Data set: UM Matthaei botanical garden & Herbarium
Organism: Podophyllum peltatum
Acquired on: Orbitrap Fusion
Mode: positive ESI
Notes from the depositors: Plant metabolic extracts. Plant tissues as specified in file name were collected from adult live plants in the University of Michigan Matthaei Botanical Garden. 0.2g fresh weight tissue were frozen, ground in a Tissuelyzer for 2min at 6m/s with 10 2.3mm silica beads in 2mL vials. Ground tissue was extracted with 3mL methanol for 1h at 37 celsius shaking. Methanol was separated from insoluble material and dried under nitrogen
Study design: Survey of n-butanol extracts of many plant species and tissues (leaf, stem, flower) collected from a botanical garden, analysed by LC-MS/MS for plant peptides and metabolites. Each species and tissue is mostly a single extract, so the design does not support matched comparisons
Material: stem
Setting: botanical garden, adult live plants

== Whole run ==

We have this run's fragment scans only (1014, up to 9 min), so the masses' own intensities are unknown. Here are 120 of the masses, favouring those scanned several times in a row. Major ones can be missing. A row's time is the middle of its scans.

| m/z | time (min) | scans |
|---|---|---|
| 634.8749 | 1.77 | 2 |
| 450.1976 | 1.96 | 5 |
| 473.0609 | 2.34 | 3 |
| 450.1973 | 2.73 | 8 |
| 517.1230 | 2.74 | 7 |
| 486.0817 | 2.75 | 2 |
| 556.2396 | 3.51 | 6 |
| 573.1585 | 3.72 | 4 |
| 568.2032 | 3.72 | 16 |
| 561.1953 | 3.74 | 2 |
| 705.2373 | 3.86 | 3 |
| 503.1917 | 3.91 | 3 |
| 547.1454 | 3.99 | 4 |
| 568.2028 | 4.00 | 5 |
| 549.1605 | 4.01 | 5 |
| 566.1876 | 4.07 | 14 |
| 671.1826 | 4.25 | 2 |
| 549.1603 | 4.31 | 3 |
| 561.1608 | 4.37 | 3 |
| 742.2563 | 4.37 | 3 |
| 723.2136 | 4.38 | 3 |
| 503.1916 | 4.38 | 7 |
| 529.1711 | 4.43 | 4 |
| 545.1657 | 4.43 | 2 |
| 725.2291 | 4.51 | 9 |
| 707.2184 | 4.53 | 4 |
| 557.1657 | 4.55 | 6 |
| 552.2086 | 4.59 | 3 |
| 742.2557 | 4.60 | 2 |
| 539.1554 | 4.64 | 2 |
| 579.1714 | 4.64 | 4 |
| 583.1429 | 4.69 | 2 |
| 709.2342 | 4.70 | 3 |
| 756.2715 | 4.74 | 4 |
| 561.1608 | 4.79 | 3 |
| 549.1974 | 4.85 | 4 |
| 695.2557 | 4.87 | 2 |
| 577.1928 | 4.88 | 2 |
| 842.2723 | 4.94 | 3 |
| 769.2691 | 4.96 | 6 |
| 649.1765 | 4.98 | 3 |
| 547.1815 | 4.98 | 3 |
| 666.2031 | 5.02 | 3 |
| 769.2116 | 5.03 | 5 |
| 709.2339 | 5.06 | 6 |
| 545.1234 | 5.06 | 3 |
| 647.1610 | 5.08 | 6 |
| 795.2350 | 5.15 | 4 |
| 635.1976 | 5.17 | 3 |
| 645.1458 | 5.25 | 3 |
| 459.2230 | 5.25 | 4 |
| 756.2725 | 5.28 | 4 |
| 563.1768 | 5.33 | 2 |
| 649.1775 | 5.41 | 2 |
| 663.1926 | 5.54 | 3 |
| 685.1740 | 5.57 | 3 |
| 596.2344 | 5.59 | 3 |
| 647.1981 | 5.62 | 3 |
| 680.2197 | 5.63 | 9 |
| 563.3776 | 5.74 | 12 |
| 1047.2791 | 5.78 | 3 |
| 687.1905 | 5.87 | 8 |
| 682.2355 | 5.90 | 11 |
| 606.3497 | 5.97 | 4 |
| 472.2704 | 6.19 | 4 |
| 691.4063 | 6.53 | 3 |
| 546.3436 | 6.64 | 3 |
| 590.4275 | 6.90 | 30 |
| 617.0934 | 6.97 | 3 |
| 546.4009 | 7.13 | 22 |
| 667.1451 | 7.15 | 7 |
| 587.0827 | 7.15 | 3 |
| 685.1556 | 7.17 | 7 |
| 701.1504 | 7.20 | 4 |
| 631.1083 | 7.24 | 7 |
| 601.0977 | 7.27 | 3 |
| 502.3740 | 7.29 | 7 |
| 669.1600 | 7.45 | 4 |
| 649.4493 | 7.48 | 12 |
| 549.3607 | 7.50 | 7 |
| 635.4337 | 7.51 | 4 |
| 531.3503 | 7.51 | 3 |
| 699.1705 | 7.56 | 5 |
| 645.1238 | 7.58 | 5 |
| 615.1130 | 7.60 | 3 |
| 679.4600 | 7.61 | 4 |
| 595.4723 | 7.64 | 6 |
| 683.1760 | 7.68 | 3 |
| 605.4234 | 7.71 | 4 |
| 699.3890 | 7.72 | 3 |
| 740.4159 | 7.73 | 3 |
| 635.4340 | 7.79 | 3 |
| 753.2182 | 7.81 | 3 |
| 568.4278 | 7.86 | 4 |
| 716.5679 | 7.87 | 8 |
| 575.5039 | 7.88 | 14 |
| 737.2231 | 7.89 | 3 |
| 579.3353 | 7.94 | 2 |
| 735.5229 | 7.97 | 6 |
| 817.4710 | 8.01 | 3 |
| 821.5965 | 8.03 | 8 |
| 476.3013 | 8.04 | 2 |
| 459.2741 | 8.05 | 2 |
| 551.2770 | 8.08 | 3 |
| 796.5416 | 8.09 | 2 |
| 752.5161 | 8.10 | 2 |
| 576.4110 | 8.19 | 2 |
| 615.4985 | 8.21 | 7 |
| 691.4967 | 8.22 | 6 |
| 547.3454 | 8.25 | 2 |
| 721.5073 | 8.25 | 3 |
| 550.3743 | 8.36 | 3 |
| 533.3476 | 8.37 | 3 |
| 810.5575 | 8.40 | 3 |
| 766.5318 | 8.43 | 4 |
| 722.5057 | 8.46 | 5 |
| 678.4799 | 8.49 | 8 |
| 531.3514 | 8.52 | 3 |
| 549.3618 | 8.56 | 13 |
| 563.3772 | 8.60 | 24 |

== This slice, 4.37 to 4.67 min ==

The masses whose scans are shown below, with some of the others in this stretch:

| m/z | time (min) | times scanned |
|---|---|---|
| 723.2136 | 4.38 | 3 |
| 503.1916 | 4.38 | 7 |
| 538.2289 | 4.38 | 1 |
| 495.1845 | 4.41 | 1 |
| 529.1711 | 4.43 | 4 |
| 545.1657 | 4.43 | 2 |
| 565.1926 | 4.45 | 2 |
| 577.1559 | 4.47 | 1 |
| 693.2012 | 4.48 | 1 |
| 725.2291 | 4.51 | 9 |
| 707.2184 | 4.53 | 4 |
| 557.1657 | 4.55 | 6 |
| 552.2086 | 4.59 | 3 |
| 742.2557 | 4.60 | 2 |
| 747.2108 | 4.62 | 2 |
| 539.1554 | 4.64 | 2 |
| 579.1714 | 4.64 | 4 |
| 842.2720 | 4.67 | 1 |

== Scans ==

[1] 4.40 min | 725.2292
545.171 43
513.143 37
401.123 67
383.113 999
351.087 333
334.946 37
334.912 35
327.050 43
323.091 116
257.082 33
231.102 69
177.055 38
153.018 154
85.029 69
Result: C33H41O18+; most likely C33H40O18 as [M+H]+. No structure assigned.
Assigned peaks: m/z 545.171 C20H33O17+ (loss of C13H8O) | m/z 401.123 C21H21O8+ | m/z 383.113 C21H19O7+ | m/z 351.087 C20H15O6+ | m/z 327.050 C17H11O7+ | m/z 323.091 C19H15O5+ | m/z 231.102 C14H15O3+ | m/z 153.018 C7H5O4+ | m/z 85.029 C4H5O2+

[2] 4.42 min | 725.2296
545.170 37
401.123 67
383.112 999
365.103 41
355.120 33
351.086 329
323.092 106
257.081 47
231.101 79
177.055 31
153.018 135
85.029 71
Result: C33H41O18+; most likely C33H40O18 as [M+H]+. No structure assigned.
Assigned peaks: m/z 401.123 C21H21O8+ | m/z 383.112 C21H19O7+ | m/z 365.103 C21H17O6+ | m/z 351.086 C20H15O6+ | m/z 323.092 C19H15O5+ | m/z 257.081 C15H13O4+ | m/z 231.101 C14H15O3+ | m/z 153.018 C7H5O4+ | m/z 85.029 C4H5O2+

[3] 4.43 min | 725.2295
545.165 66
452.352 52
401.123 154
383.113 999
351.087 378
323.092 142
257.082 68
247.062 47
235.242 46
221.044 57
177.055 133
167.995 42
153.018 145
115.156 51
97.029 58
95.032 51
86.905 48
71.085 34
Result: C33H41O18+; most likely C33H40O18 as [M+H]+. No structure assigned.
Assigned peaks: m/z 545.165 C27H29O12+ (loss of C6H12O6) | m/z 401.123 C21H21O8+ | m/z 383.113 C21H19O7+ | m/z 351.087 C20H15O6+ | m/z 323.092 C19H15O5+ | m/z 257.082 C15H13O4+ | m/z 235.242 C17H31+ | m/z 221.044 C11H9O5+ | m/z 177.055 C10H9O3+ | m/z 153.018 C7H5O4+ | m/z 97.029 C5H5O2+

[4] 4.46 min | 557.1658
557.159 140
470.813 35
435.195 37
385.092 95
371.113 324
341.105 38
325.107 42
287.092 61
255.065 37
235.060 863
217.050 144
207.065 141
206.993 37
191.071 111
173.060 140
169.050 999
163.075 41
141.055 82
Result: C28H29O12+; most likely C28H28O12 as [M+H]+. No structure assigned.
Assigned peaks: m/z 557.159 C28H29O12+ (precursor) | m/z 385.092 C20H17O8+ (loss of C8H12O4) | m/z 371.113 C20H19O7+ (loss of C8H10O5) | m/z 325.107 C19H17O5+ | m/z 287.092 C16H15O5+ | m/z 235.060 C12H11O5+ | m/z 217.050 C12H9O4+ | m/z 207.065 C11H11O4+ | m/z 191.071 C11H11O3+ | m/z 173.060 C11H9O2+ | m/z 169.050 C8H9O4+ | m/z 163.075 C10H11O2+ | m/z 141.055 C7H9O3+

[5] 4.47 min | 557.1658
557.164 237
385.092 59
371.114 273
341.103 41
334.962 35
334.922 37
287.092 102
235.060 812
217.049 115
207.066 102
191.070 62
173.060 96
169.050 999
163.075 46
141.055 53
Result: C28H29O12+; most likely C28H28O12 as [M+H]+. No structure assigned.
Assigned peaks: m/z 557.164 C28H29O12+ (precursor) | m/z 385.092 C20H17O8+ (loss of C8H12O4) | m/z 371.114 C20H19O7+ (loss of C8H10O5) | m/z 341.103 C19H17O6+ | m/z 287.092 C16H15O5+ | m/z 235.060 C12H11O5+ | m/z 217.049 C12H9O4+ | m/z 207.066 C11H11O4+ | m/z 191.070 C11H11O3+ | m/z 173.060 C11H9O2+ | m/z 169.050 C8H9O4+ | m/z 163.075 C10H11O2+ | m/z 141.055 C7H9O3+

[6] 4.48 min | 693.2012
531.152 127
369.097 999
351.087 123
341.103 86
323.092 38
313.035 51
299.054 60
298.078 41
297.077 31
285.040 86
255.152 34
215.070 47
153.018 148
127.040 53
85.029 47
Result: Tentative composition C32H37O17+.
Assigned peaks: m/z 531.152 C26H27O12+ (loss of C6H10O5) | m/z 369.097 C20H17O7+ | m/z 351.087 C20H15O6+ | m/z 341.103 C19H17O6+ | m/z 313.035 C16H9O7+ | m/z 299.054 C16H11O6+ | m/z 285.040 C15H9O6+ | m/z 215.070 C13H11O3+ | m/z 153.018 C7H5O4+ | m/z 127.040 C6H7O3+ | m/z 85.029 C4H5O2+

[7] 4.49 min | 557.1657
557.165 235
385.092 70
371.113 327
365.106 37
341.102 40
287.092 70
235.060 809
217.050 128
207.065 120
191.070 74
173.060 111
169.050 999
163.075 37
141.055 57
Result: C28H29O12+; most likely C28H28O12 as [M+H]+. No structure assigned.
Assigned peaks: m/z 557.165 C28H29O12+ (precursor) | m/z 385.092 C20H17O8+ (loss of C8H12O4) | m/z 371.113 C20H19O7+ (loss of C8H10O5) | m/z 287.092 C16H15O5+ | m/z 235.060 C12H11O5+ | m/z 217.050 C12H9O4+ | m/z 207.065 C11H11O4+ | m/z 191.070 C11H11O3+ | m/z 173.060 C11H9O2+ | m/z 169.050 C8H9O4+ | m/z 141.055 C7H9O3+

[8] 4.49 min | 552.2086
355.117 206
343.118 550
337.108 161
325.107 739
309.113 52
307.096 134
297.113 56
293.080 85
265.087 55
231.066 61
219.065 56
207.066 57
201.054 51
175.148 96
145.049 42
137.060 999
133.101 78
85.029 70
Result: [M+NH4]+ of C26H30O12; a weak lead is Aegineoside, COc1cc(C2Oc3c(OC)cc(C=CC(=O)O)cc3C2CO)ccc1OC1OC(CO)C(O)C(O)C1O or something close to it. Class: 2-arylbenzofuran flavonoids.
Assigned peaks: m/z 355.117 C20H19O6+ (loss of C6H15NO6) | m/z 343.118 C19H19O6+ | m/z 325.107 C19H17O5+ | m/z 309.113 C19H17O4+ | m/z 297.113 C18H17O4+ | m/z 293.080 C18H13O4+ | m/z 265.087 C17H13O3+ | m/z 231.066 C13H11O4+ | m/z 219.065 C12H11O4+ | m/z 207.066 C11H11O4+ | m/z 201.054 C12H9O3+ | m/z 175.148 C13H19+ | m/z 145.049 C6H9O4+ | m/z 137.060 C8H9O2+ | m/z 133.101 C10H13+ | m/z 85.029 C4H5O2+

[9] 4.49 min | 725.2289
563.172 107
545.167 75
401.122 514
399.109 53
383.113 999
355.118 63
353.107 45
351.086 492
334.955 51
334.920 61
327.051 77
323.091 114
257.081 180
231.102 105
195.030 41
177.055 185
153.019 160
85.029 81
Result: C33H41O18+; most likely C33H40O18 as [M+H]+. No structure assigned.
Assigned peaks: m/z 545.167 C27H29O12+ (loss of C6H12O6) | m/z 401.122 C21H21O8+ | m/z 399.109 C21H19O8+ | m/z 383.113 C21H19O7+ | m/z 355.118 C20H19O6+ | m/z 353.107 C13H21O11+ | m/z 351.086 C20H15O6+ | m/z 327.051 C17H11O7+ | m/z 323.091 C19H15O5+ | m/z 257.081 C15H13O4+ | m/z 231.102 C14H15O3+ | m/z 195.030 C9H7O5+ | m/z 177.055 C10H9O3+ | m/z 153.019 C7H5O4+ | m/z 85.029 C4H5O2+

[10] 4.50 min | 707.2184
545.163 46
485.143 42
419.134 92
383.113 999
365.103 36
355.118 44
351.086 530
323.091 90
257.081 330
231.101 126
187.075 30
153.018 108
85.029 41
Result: C33H39O17+; most likely C33H38O17 as [M+H]+. No structure assigned.
Assigned peaks: m/z 545.163 C27H29O12+ (loss of C6H10O5) | m/z 485.143 C25H25O10+ | m/z 419.134 C21H23O9+ | m/z 383.113 C21H19O7+ | m/z 355.118 C20H19O6+ | m/z 351.086 C20H15O6+ | m/z 323.091 C19H15O5+ | m/z 257.081 C15H13O4+ | m/z 231.101 C14H15O3+ | m/z 153.018 C7H5O4+ | m/z 85.029 C4H5O2+

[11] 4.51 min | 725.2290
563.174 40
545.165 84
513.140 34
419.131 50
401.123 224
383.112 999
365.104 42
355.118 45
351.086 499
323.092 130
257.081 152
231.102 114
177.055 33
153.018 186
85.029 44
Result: C33H41O18+; most likely C33H40O18 as [M+H]+. No structure assigned.
Assigned peaks: m/z 563.174 C27H31O13+ (loss of C6H10O5) | m/z 545.165 C27H29O12+ (loss of C6H12O6) | m/z 401.123 C21H21O8+ | m/z 383.112 C21H19O7+ | m/z 365.104 C21H17O6+ | m/z 355.118 C20H19O6+ | m/z 351.086 C20H15O6+ | m/z 323.092 C19H15O5+ | m/z 257.081 C15H13O4+ | m/z 231.102 C14H15O3+ | m/z 153.018 C7H5O4+ | m/z 85.029 C4H5O2+

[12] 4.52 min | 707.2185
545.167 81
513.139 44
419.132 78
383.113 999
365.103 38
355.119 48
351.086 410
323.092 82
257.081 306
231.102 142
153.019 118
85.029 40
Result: C33H39O17+; most likely C33H38O17 as [M+H]+. No structure assigned.
Assigned peaks: m/z 545.167 C27H29O12+ (loss of C6H10O5) | m/z 513.139 C26H25O11+ (loss of C7H14O6) | m/z 383.113 C21H19O7+ | m/z 355.119 C20H19O6+ | m/z 351.086 C20H15O6+ | m/z 323.092 C19H15O5+ | m/z 257.081 C15H13O4+ | m/z 231.102 C14H15O3+ | m/z 153.019 C7H5O4+

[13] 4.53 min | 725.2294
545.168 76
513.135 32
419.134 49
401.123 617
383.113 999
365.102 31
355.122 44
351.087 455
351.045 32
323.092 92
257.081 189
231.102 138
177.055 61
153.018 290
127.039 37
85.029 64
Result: C33H41O18+; most likely C33H40O18 as [M+H]+. No structure assigned.
Assigned peaks: m/z 545.168 C27H29O12+ (loss of C6H12O6) | m/z 419.134 C21H23O9+ | m/z 401.123 C21H21O8+ | m/z 383.113 C21H19O7+ | m/z 351.087 C20H15O6+ | m/z 323.092 C19H15O5+ | m/z 257.081 C15H13O4+ | m/z 231.102 C14H15O3+ | m/z 177.055 C10H9O3+ | m/z 153.018 C7H5O4+ | m/z 85.029 C4H5O2+

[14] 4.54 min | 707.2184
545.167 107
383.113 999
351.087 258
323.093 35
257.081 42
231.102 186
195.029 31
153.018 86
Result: C33H39O17+; most likely C33H38O17 as [M+H]+. No structure assigned.
Assigned peaks: m/z 545.167 C27H29O12+ (loss of C6H10O5) | m/z 383.113 C21H19O7+ | m/z 351.087 C20H15O6+ | m/z 257.081 C15H13O4+ | m/z 231.102 C14H15O3+ | m/z 153.018 C7H5O4+

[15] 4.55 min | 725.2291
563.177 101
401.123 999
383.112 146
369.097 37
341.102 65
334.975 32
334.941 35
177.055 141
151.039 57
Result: C33H41O18+; most likely C33H40O18 as [M+H]+. No structure assigned.
Assigned peaks: m/z 563.177 C27H31O13+ (loss of C6H10O5) | m/z 401.123 C21H21O8+ | m/z 383.112 C21H19O7+ | m/z 341.102 C19H17O6+ | m/z 177.055 C10H9O3+ | m/z 151.039 C8H7O3+

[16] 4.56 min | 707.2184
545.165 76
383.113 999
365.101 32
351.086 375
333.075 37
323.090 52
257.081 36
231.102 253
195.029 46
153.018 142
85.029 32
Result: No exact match. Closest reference: Sibiricose A6, COc1cc(C=CC(=O)OC2C(O)C(CO)OC2(CO)OC2OC(CO)C(O)C(O)C2O)cc(OC)c1O ([M+H-H2O]+ 531.1708), shifted by +176.0473 (+C10H8O3). Ion formula C33H39O17+. The link is tentative.
Assigned peaks: m/z 545.165 C27H29O12+ (loss of C6H10O5) | m/z 383.113 C21H19O7+ | m/z 351.086 C20H15O6+ | m/z 323.090 C19H15O5+ | m/z 257.081 C15H13O4+ | m/z 85.029 C4H5O2+

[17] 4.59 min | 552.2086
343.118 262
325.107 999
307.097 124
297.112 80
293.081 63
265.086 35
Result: C26H34NO12+; most likely C26H30O12 as [M+NH4]+. No structure assigned.
Assigned peaks: m/z 343.118 C19H19O6+ | m/z 325.107 C19H17O5+ | m/z 297.112 C18H17O4+ | m/z 293.081 C18H13O4+
Possible structures for C26H30O12 [M+NH4]+ (probability): COc1cc(C2Oc3c(OC)cc(C=CC(=O)OC4OC(CO)C(O)C(O)C4O)cc3C2CO)ccc1O (in silico) 0.06 | Aegineoside, COc1cc(C2Oc3c(OC)cc(C=CC(=O)O)cc3C2CO)ccc1OC1OC(CO)C(O)C(O)C1O 0.04 | other 0.90

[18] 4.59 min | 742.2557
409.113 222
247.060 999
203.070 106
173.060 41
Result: C33H44NO18+; most likely C33H40O18 as [M+NH4]+. No structure assigned. Class: Lignan glycosides.
Assigned peaks: m/z 409.113 C19H21O10+ | m/z 247.060 C13H11O5+ | m/z 203.070 C12H11O3+ | m/z 173.060 C11H9O2+
Possible structures for C33H40O18 [M+NH4]+ (probability): COc1cc(C2c3cc4c(c(OC5OC(CO)C(O)C(O)C5O)c3CC3COC(=O)C32)OCO4)cc(OC)c1OC1OC(CO)C(O)C(O)C1O (in silico) 0.06 | COc1cc(C2c3cc4c(c(OC5OC(COC6OC(CO)C(O)C(O)C6O)C(O)C(O)C5O)c3CC3COC(=O)C32)OCO4)cc(OC)c1O (in silico) 0.05 | other 0.89

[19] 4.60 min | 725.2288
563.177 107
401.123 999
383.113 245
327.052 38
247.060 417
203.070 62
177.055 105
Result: C33H41O18+; most likely C33H40O18 as [M+H]+. No structure assigned.
Assigned peaks: m/z 563.177 C27H31O13+ (loss of C6H10O5) | m/z 401.123 C21H21O8+ | m/z 383.113 C21H19O7+ | m/z 247.060 C13H11O5+ | m/z 203.070 C12H11O3+ | m/z 177.055 C10H9O3+
Possible structures for C33H40O18 [M+H]+ (probability): sinolignan B, COc1cc(C2c3cc4c(cc3C(OC3OC(COC5OC(CO)C(O)C(O)C5O)C(O)C(O)C3O)C3COC(=O)C23)OCO4)cc(OC)c1O 0.05 | COc1cc(C2c3cc4c(c(OC5OC(COC6OC(CO)C(O)C(O)C6O)C(O)C(O)C5O)c3CC3COC(=O)C32)OCO4)cc(OC)c1O (in silico) 0.03 | COc1cc(C2c3cc4c(c(OC5OC(CO)C(O)C(O)C5O)c3CC3COC(=O)C32)OCO4)cc(OC)c1OC1OC(CO)C(O)C(O)C1O (in silico) 0.03 | other 0.89

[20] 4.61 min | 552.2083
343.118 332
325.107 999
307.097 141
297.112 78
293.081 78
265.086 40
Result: C26H34NO12+; most likely C26H30O12 as [M+NH4]+. No structure assigned.
Assigned peaks: m/z 343.118 C19H19O6+ | m/z 325.107 C19H17O5+ | m/z 297.112 C18H17O4+ | m/z 293.081 C18H13O4+ | m/z 265.086 C17H13O3+
Possible structures for C26H30O12 [M+NH4]+ (probability): COc1cc(C2Oc3c(OC)cc(C=CC(=O)OC4OC(CO)C(O)C(O)C4O)cc3C2CO)ccc1O (in silico) 0.06 | Aegineoside, COc1cc(C2Oc3c(OC)cc(C=CC(=O)O)cc3C2CO)ccc1OC1OC(CO)C(O)C(O)C1O 0.04 | other 0.90

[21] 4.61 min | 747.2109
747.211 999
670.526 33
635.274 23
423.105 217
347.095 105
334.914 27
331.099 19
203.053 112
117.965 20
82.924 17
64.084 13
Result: Comes out with scan 18, and together they fit one molecule, C33H40O18, as [M+NH4]+ there and [M+Na]+ here. So this ion is probably C33H40NaO18+.
Assigned peaks: m/z 747.211 C33H40NaO18+ (precursor) | m/z 423.105 C21H20NaO8+ | m/z 347.095 C12H20NaO10+ | m/z 331.099 C12H20NaO9+ | m/z 203.053 C6H12NaO6+

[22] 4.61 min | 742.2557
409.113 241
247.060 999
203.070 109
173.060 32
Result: C33H44NO18+; most likely C33H40O18 as [M+NH4]+. No structure assigned. Class: Lignan glycosides.
Assigned peaks: m/z 409.113 C19H21O10+ | m/z 247.060 C13H11O5+ | m/z 203.070 C12H11O3+
Possible structures for C33H40O18 [M+NH4]+ (probability): COc1cc(C2c3cc4c(c(OC5OC(CO)C(O)C(O)C5O)c3CC3COC(=O)C32)OCO4)cc(OC)c1OC1OC(CO)C(O)C(O)C1O (in silico) 0.06 | COc1cc(C2c3cc4c(c(OC5OC(COC6OC(CO)C(O)C(O)C6O)C(O)C(O)C5O)c3CC3COC(=O)C32)OCO4)cc(OC)c1O (in silico) 0.05 | other 0.89

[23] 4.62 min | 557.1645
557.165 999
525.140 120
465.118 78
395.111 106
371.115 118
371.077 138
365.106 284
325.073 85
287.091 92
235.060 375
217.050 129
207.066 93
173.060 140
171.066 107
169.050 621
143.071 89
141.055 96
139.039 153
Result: Elutes with scan 8, and the two masses fit one molecule, C26H30O12, as [M+NH4]+ there and [M+Na]+ here. The ion is then C26H30NaO12+.
Assigned peaks: m/z 557.165 C26H30NaO12+ (precursor) | m/z 395.111 C20H20NaO7+ (loss of C6H10O5) | m/z 371.077 C19H15O8+ (loss of C7H15NaO4) | m/z 325.073 C9H18NaO11+ | m/z 287.091 C16H15O5+ | m/z 235.060 C12H11O5+ | m/z 217.050 C12H9O4+ | m/z 207.066 C11H11O4+ | m/z 173.060 C11H9O2+ | m/z 171.066 C8H11O4+ | m/z 169.050 C8H9O4+ | m/z 143.071 C7H11O3+ | m/z 141.055 C7H9O3+ | m/z 139.039 C7H7O3+

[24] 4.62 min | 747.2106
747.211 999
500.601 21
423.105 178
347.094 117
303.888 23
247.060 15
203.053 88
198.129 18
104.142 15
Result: Elutes with scan 18, and together they fit one molecule, C33H40O18, as [M+NH4]+ there and [M+Na]+ here. The ion is then C33H40NaO18+.
Assigned peaks: m/z 747.211 C33H40NaO18+ (precursor) | m/z 423.105 C21H20NaO8+ | m/z 347.094 C12H20NaO10+ | m/z 247.060 C13H11O5+ | m/z 203.053 C6H12NaO6+

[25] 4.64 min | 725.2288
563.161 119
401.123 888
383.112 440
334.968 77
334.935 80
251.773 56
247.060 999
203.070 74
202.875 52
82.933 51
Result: C33H41O18+; most likely C33H40O18 as [M+H]+. No structure assigned.
Assigned peaks: m/z 563.161 C23H31O16+ (loss of C10H10O2) | m/z 401.123 C21H21O8+ | m/z 383.112 C21H19O7+ | m/z 247.060 C13H11O5+ | m/z 203.070 C12H11O3+
Possible structures for C33H40O18 [M+H]+ (probability): sinolignan B, COc1cc(C2c3cc4c(cc3C(OC3OC(COC5OC(CO)C(O)C(O)C5O)C(O)C(O)C3O)C3COC(=O)C23)OCO4)cc(OC)c1O 0.05 | COc1cc(C2c3cc4c(c(OC5OC(COC6OC(CO)C(O)C(O)C6O)C(O)C(O)C5O)c3CC3COC(=O)C32)OCO4)cc(OC)c1O (in silico) 0.03 | COc1cc(C2c3cc4c(c(OC5OC(CO)C(O)C(O)C5O)c3CC3COC(=O)C32)OCO4)cc(OC)c1OC1OC(CO)C(O)C(O)C1O (in silico) 0.03 | other 0.89

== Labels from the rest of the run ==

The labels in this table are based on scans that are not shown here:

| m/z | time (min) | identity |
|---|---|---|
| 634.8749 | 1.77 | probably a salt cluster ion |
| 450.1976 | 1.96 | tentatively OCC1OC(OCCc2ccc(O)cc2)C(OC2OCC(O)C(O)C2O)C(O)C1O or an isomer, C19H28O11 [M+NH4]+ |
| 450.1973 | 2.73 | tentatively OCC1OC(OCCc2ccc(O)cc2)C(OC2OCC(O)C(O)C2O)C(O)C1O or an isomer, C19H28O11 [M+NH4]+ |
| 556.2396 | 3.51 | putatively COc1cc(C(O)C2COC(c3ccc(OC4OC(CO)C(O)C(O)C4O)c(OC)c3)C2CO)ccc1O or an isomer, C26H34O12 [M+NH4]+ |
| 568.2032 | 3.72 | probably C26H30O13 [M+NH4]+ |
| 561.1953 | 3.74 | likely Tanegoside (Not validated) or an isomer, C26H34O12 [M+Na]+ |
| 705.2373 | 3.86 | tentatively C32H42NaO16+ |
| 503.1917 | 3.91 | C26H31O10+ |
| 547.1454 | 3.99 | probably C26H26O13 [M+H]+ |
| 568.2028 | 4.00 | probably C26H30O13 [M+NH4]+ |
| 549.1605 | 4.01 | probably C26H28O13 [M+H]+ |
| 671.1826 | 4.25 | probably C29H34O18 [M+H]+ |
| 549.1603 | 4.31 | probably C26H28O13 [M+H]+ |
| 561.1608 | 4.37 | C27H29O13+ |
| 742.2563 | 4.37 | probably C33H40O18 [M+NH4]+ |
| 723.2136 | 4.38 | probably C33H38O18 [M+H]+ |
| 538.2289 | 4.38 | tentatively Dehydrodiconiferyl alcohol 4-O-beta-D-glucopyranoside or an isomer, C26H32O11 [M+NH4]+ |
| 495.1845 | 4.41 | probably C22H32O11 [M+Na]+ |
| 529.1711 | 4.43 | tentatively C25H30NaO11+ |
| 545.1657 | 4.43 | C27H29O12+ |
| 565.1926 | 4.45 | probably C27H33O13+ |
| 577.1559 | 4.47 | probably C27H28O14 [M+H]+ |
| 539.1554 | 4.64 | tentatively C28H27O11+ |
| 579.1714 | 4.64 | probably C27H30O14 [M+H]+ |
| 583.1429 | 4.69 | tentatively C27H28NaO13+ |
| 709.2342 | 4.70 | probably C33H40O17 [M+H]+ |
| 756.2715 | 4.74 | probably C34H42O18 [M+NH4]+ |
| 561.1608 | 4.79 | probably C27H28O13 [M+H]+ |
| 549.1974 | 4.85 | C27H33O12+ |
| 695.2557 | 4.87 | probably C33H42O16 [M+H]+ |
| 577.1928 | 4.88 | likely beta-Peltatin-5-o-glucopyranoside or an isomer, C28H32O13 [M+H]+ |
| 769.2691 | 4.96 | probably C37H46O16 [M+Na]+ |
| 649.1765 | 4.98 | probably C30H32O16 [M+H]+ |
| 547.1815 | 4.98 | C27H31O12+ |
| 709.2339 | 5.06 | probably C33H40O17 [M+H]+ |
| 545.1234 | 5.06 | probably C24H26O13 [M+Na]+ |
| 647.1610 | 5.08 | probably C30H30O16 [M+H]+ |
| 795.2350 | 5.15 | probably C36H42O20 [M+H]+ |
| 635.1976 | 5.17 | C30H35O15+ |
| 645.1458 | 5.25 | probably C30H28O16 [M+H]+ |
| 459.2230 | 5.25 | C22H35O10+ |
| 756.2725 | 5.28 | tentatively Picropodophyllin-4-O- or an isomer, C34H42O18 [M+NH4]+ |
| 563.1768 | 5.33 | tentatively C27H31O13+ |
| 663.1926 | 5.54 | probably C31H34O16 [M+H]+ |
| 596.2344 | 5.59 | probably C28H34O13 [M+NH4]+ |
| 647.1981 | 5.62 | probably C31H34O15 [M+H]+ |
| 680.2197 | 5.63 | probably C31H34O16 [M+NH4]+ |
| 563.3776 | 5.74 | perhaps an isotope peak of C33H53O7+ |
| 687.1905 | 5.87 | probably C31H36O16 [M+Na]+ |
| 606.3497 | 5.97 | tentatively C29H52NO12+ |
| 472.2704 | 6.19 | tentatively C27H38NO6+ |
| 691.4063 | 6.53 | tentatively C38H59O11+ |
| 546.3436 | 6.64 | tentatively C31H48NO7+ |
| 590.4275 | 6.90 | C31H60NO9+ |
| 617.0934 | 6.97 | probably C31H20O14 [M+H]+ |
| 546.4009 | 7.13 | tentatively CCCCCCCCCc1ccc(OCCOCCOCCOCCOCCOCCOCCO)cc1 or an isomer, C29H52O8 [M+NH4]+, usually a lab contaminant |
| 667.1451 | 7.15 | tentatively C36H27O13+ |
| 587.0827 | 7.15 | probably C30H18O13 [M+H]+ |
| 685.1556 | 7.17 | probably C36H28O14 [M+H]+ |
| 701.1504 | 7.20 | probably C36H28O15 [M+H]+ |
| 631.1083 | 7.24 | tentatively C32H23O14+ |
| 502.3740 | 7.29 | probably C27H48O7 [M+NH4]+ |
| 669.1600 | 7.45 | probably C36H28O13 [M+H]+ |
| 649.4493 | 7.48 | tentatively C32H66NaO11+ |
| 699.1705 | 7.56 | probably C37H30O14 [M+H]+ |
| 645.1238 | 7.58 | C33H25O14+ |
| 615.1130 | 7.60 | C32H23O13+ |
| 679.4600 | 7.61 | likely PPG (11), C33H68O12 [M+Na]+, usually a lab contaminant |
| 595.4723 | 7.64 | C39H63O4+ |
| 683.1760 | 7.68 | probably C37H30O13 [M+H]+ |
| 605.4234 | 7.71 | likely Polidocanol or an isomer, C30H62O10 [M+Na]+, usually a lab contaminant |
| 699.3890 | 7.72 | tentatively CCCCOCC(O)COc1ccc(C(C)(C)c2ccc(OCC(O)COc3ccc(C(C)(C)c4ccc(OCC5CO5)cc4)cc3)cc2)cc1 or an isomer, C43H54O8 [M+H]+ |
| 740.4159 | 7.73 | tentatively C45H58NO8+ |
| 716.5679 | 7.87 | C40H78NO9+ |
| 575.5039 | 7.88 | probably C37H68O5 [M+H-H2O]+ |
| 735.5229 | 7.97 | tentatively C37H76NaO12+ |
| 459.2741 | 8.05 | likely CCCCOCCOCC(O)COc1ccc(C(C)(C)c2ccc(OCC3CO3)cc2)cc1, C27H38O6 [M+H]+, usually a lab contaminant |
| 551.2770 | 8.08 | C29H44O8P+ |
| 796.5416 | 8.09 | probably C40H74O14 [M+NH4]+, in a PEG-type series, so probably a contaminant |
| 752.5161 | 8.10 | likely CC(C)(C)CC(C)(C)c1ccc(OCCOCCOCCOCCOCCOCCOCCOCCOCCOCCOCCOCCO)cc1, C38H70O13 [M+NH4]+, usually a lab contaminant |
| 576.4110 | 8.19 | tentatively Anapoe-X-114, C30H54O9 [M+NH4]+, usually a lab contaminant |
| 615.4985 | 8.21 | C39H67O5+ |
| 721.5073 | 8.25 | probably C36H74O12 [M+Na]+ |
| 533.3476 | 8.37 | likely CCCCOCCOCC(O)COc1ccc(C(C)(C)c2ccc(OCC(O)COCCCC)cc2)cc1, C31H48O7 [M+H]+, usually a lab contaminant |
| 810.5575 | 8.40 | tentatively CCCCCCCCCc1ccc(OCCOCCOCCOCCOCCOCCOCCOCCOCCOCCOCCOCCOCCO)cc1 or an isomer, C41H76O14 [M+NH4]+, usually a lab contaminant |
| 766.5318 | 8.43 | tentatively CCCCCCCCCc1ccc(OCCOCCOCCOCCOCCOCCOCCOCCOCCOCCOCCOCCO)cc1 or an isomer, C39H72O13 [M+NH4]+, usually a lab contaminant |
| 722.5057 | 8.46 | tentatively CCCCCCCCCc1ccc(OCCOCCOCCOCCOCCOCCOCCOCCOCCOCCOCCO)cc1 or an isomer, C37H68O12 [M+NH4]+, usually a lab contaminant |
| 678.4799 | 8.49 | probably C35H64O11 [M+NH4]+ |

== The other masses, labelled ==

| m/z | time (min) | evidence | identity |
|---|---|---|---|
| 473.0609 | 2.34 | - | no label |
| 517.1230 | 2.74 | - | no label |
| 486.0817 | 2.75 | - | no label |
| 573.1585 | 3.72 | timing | probably [M+Na]+ of the molecule that gives 568.2032 (C26H30O13) |
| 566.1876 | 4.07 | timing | probably [M+NH4]+ of the molecule that gives 549.1605 (C26H28O13) |
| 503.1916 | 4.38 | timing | probably [M+H-H2O]+ of the molecule that gives 538.2289 (C26H32O11) |
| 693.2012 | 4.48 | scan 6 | tentatively C32H37O17+ |
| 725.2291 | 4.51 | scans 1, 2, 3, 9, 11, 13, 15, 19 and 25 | probably C33H40O18 [M+H]+ |
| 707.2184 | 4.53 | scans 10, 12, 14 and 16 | probably C33H38O17 [M+H]+ |
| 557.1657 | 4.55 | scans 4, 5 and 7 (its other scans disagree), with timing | probably C28H28O12 [M+H]+, though it may just be [M+Na]+ of the molecule that gives 552.2086 (tentatively Aegineoside or an isomer) |
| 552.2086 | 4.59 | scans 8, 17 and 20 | tentatively Aegineoside or an isomer, C26H30O12 [M+NH4]+ |
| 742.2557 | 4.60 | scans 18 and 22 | probably C33H40O18 [M+NH4]+ |
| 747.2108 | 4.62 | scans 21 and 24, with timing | probably [M+Na]+ of the molecule that gives 742.2557 (C33H40O18) |
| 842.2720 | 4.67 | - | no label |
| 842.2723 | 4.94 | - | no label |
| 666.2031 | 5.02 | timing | probably [M+NH4]+ of the molecule that gives 649.1765 (C30H32O16) |
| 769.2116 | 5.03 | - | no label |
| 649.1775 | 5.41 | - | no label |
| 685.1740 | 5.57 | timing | probably [M+Na]+ of the molecule that gives 663.1926 (C31H34O16) |
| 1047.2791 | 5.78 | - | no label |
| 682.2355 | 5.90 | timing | probably [M+NH4]+ of the molecule that gives 687.1905 (C31H36O16) |
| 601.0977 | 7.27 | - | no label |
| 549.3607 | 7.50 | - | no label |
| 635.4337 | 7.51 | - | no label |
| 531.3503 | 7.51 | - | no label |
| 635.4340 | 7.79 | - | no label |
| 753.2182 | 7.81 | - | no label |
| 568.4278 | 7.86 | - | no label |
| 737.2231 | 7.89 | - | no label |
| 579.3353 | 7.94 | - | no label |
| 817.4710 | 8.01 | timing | probably [M+K]+ of the molecule that gives 796.5416 (C40H74O14), in a PEG-type series, so probably a contaminant |
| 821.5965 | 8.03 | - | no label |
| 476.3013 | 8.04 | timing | probably [M+NH4]+ of the molecule that gives 459.2741 (C27H38O6), usually a lab contaminant |
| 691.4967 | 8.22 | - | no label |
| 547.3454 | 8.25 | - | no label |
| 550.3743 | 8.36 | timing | probably [M+NH4]+ of the molecule that gives 533.3476 (C31H48O7), usually a lab contaminant |
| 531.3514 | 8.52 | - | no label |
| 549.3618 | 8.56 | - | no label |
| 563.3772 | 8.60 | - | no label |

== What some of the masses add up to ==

- At 3.72 min, 2 masses probably come from one molecule, C26H30O13: 568.2032 [M+NH4]+ and 573.1585 [M+Na]+.
- At 4.01 min, 2 masses probably come from one molecule, C26H28O13: 549.1605 [M+H]+ and 566.1876 [M+NH4]+.
- At 4.38 min, 2 masses probably come from one molecule, tentatively Dehydrodiconiferyl alcohol 4-O-beta-D-glucopyranoside or an isomer (C26H32O11): 538.2289 [M+NH4]+ and 503.1916 [M+H-H2O]+.
- At 4.60 min, 2 masses probably come from one molecule, C33H40O18: 742.2557 [M+NH4]+ and 747.2108 [M+Na]+.
- At 4.98 min, 2 masses probably come from one molecule, C30H32O16: 649.1765 [M+H]+ and 666.2031 [M+NH4]+.
- At 5.54 min, 2 masses probably come from one molecule, C31H34O16: 663.1926 [M+H]+ and 685.1740 [M+Na]+.
- At 5.87 min, 2 masses probably come from one molecule, C31H36O16: 687.1905 [M+Na]+ and 682.2355 [M+NH4]+.
- At 8.05 min, 2 masses probably come from one molecule, likely CCCCOCCOCC(O)COc1ccc(C(C)(C)c2ccc(OCC3CO3)cc2)cc1 (C27H38O6), usually a lab contaminant: 459.2741 [M+H]+ and 476.3013 [M+NH4]+.
- At 8.09 min, 2 masses probably come from one molecule, C40H74O14, in a PEG-type series, so probably a contaminant: 796.5416 [M+NH4]+ and 817.4710 [M+K]+.
- At 8.37 min, 2 masses probably come from one molecule, likely CCCCOCCOCC(O)COc1ccc(C(C)(C)c2ccc(OCC(O)COCCCC)cc2)cc1 (C31H48O7), usually a lab contaminant: 533.3476 [M+H]+ and 550.3743 [M+NH4]+.